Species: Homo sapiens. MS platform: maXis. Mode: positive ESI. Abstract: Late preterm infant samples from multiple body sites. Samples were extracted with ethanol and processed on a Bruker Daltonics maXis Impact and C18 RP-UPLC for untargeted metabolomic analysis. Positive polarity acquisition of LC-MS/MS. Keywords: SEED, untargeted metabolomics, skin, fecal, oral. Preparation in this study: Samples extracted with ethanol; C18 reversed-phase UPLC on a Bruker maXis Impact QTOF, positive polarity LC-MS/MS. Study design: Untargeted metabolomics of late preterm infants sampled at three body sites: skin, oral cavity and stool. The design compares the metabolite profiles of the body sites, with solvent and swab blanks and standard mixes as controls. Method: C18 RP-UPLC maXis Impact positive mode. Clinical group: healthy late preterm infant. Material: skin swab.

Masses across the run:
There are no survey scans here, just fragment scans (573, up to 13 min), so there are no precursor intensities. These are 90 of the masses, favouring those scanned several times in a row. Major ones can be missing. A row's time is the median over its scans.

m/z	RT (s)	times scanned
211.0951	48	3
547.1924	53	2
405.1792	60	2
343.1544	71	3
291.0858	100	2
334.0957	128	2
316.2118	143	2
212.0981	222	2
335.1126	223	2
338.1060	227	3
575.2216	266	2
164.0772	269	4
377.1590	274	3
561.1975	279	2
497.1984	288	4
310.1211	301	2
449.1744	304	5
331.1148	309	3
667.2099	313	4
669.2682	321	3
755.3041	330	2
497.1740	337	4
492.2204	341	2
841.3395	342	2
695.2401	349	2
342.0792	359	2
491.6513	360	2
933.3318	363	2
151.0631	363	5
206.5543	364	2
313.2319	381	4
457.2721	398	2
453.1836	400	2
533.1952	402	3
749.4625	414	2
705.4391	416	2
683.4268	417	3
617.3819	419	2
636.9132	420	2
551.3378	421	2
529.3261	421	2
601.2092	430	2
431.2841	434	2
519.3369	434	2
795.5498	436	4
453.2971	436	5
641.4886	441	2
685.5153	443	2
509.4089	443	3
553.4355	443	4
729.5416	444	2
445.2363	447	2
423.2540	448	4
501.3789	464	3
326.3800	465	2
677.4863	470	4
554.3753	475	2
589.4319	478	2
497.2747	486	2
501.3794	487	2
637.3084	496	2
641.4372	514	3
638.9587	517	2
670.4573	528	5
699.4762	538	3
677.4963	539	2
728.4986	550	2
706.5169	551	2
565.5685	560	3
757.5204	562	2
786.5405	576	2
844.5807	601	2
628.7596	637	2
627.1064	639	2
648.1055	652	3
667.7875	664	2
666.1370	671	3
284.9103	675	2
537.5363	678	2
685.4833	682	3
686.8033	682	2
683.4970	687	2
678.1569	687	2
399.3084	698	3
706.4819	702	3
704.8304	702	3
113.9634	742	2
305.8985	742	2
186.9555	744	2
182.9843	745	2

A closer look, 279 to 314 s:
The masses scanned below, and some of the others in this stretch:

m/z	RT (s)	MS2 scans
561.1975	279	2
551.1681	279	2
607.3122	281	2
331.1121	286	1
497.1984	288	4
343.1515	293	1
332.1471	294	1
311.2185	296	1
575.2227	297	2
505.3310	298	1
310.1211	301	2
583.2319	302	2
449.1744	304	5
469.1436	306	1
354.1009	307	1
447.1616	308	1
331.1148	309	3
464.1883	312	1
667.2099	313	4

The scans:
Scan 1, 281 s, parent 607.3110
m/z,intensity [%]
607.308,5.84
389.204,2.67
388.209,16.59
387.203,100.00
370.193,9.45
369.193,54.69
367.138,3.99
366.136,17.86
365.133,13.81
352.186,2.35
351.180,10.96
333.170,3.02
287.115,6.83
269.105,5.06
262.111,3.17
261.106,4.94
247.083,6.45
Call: Ion C33H43N4O7+, likely [M+H]+ of C33H42N4O7; structure open. Likely class: Tetrapyrroles and derivatives. This scan alone may not settle the call.
Assigned peaks: 365.133 = C17H21N2O7+ | 366.136 = C21H20NO5+ | 607.308 = C33H43N4O7+ precursor

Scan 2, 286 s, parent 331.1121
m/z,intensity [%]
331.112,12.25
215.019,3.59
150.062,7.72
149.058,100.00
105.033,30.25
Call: Ion C16H20NaO6+, likely [M+Na]+ of C16H20O6; structure open.
Possible structures for C16H20O6 [M+Na]+ (probability): 2-[2-(2-prop-2-enoyloxyethoxy)ethoxy]ethyl benzoate, C=CC(=O)OCCOCCOCCOC(=O)c1ccccc1: 0.09 | CCOC(=O)CC1(C2(c3ccccc3)OCCO2)OCCO1: 0.08 | not listed: 0.83

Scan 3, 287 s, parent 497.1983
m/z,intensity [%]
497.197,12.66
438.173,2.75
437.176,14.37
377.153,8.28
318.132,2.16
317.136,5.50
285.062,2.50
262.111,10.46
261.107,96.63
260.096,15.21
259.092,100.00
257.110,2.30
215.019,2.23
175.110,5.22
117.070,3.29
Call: Composition C22H34NaO11+; not identified further. This scan alone may not settle the call.

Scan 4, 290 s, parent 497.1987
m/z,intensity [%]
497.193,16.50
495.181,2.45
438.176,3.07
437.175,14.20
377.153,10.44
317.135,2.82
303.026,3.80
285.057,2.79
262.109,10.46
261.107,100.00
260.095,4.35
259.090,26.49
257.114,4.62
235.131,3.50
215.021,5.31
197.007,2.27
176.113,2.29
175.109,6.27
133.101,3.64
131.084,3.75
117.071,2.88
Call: Best ion formula, uncertain: C22H34NaO11+. This scan alone may not settle the call. Much of the strong signal is not assigned to this ion.

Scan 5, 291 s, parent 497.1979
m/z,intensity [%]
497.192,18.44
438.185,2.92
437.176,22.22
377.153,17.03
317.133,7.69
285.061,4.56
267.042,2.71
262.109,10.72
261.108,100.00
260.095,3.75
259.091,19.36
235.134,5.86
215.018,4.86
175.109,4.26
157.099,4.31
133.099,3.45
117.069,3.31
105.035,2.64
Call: Best ion formula, uncertain: C22H34NaO11+. This scan alone may not settle the call.
Assigned peaks: 175.109 = C10H16NaO+ | 261.108 = C13H18NaO4+ | 317.133 = C16H22NaO5+ | 437.176 = C20H30NaO9+ (C2H4O2 lost)

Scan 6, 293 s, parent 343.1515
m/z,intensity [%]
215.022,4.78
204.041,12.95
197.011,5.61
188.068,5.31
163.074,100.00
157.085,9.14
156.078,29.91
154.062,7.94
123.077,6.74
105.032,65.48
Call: Composition C20H23O5+; not identified further. This scan alone may not settle the call.
Assigned peaks: 105.032 = C7H5O+ | 157.085 = C8H13O3+

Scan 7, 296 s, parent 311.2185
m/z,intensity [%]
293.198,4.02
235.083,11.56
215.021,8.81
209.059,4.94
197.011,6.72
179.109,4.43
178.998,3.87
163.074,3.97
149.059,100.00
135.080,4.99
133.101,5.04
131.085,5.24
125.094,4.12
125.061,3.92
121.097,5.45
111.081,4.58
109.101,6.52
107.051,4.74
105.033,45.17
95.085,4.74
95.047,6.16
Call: Ion C18H31O4+, likely [M+H]+ of C18H30O4; structure open.
Assigned peaks: 95.085 = C7H11+ | 105.033 = C7H5O+ | 109.101 = C8H13+ | 111.081 = C7H11O+ | 131.085 = C10H11+ | 133.101 = C10H13+ | 135.080 = C9H11O+ | 149.059 = C9H9O2+ | 179.109 = C11H15O2+

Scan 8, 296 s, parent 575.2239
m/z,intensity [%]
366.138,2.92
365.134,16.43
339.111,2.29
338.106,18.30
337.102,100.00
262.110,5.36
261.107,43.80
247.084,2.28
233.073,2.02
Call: Best ion formula, uncertain: C31H36NaO9+.
Assigned peaks: 261.107 = C13H18NaO4+ | 337.102 = C18H18NaO5+ | 365.134 = C20H22NaO5+

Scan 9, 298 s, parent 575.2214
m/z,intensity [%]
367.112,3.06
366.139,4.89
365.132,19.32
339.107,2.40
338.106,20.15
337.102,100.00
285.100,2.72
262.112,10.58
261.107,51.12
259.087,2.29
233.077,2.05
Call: Best ion formula, uncertain: C31H36NaO9+.
Assigned peaks: 261.107 = C13H18NaO4+ | 337.102 = C18H18NaO5+ | 365.132 = C20H22NaO5+

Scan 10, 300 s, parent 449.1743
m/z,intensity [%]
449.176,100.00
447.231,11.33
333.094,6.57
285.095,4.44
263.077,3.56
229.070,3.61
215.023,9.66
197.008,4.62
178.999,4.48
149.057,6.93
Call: Best ion formula, uncertain: C21H30NaO9+. This scan alone may not settle the call.
Assigned peaks: 149.057 = C7H10NaO2+ | 333.094 = C15H18NaO7+ | 449.176 = C21H30NaO9+ precursor

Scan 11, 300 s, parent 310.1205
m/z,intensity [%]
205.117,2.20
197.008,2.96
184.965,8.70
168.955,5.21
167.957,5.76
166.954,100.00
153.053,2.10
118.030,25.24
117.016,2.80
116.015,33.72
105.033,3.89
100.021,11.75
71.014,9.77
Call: Best ion formula, uncertain: C12H25NO4PS+.

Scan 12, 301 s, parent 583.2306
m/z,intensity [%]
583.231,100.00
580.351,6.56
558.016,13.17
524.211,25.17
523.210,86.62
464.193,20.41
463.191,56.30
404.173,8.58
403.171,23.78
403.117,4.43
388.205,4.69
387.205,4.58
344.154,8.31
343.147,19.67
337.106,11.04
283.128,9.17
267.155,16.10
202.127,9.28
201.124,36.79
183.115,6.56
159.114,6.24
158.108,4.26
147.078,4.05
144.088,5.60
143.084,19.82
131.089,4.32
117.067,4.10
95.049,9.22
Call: Ion C26H40NaO13+, likely [M+Na]+ of C26H40O13; structure open.
Assigned peaks: 95.049 = C6H7O+ | 147.078 = C8H12NaO+ | 201.124 = C12H18NaO+ | 267.155 = C13H24NaO4+ | 283.128 = C16H20NaO3+ | 387.205 = C19H31O8+ | 403.171 = C20H28NaO7+ | 463.191 = C22H32NaO9+ | 523.210 = C24H36NaO11+ (C2H4O2 lost) | 583.231 = C26H40NaO13+ precursor

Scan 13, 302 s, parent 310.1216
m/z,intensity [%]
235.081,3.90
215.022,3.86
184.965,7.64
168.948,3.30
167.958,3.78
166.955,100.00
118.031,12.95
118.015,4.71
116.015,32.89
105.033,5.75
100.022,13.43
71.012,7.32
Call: Best ion formula, uncertain: C12H25NO4PS+.

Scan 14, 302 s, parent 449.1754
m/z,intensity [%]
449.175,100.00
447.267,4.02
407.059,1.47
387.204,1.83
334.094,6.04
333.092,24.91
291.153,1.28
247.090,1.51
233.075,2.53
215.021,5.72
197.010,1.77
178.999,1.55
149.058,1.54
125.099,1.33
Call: Best ion formula, uncertain: C21H30NaO9+.
Assigned peaks: 149.058 = C7H10NaO2+ | 197.010 = C8H5O6+ | 215.021 = C8H7O7+ | 333.092 = C15H18NaO7+ | 449.175 = C21H30NaO9+ precursor

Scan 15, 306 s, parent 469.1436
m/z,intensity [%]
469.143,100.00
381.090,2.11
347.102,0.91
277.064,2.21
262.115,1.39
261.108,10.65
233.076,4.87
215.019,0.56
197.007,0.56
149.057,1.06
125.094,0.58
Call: Ion C23H26NaO9+, likely [M+Na]+ of C23H26O9; structure open. This scan alone may not settle the call.
Assigned peaks: 125.094 = C6H14NaO+ | 149.057 = C7H10NaO2+ | 261.108 = C13H18NaO4+ | 469.143 = C23H26NaO9+ precursor
Possible structures for C23H26O9 [M+Na]+ (probability): O=C(OCCOCCOC(=O)c1ccccc1C(=O)OCCOCCO)c1ccccc1 (in silico): 0.16 | not listed: 0.84

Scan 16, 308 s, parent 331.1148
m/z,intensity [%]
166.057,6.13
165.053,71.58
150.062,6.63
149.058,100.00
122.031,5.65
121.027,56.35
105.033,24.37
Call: Ion C18H19O6+, likely [M+H]+ of C18H18O6; structure open. Likely class: Benzene and substituted derivatives.
Assigned peaks: 105.033 = C7H5O+ | 121.027 = C7H5O2+ | 149.058 = C9H9O2+
Possible structures for C18H18O6 [M+H]+ (probability): O=C(OCCOCCOC(=O)c1ccc(O)cc1)c1ccccc1 (in silico): 0.16 | O=C(OCCOCCOC(=O)c1ccccc1O)c1ccccc1 (in silico): 0.03 | not listed: 0.81

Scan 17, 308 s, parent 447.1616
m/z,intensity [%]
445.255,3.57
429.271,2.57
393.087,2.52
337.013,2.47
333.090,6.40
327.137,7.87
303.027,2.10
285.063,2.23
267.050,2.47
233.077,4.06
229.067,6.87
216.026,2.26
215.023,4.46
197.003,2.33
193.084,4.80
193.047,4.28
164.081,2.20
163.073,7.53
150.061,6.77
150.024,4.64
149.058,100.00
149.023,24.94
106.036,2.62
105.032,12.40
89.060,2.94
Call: Comes out with scan 15, and the two masses fit one molecule, C23H26O9, as [M+Na]+ there and [M+H]+ here. The ion is then C23H27O9+.

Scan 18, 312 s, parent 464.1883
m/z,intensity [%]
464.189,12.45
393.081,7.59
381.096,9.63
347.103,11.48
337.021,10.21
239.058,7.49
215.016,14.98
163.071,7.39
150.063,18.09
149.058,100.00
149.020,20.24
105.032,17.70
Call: Best ion formula, uncertain: C23H30NO9+. This scan alone may not settle the call. Much of the strong signal is not assigned to this ion.

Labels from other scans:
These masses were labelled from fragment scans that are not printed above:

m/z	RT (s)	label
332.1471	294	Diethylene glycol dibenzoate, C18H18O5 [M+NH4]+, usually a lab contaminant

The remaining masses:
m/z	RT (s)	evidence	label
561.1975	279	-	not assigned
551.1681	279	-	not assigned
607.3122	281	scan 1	probably C33H42N4O7 [M+H]+
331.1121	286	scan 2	probably C16H20O6 [M+Na]+
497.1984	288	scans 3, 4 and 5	probably C22H34NaO11+
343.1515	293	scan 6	probably C20H23O5+
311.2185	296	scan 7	probably C18H30O4 [M+H]+
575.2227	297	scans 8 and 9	tentatively C31H36NaO9+
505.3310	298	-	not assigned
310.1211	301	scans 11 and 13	tentatively C12H25NO4PS+
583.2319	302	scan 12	probably C26H40O13 [M+Na]+
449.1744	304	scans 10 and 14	tentatively C21H30NaO9+
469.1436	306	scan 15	probably C23H26O9 [M+Na]+
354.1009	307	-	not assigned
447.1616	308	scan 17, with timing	probably [M+H]+ of the molecule that gives 469.1436 (C23H26O9)
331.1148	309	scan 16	probably C18H18O6 [M+H]+
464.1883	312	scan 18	tentatively C23H30NO9+ (the spectrum may be mixed)
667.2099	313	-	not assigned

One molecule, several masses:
- At 306 s, 2 masses probably come from one molecule, C23H26O9: 469.1436 [M+Na]+ and 447.1616 [M+H]+.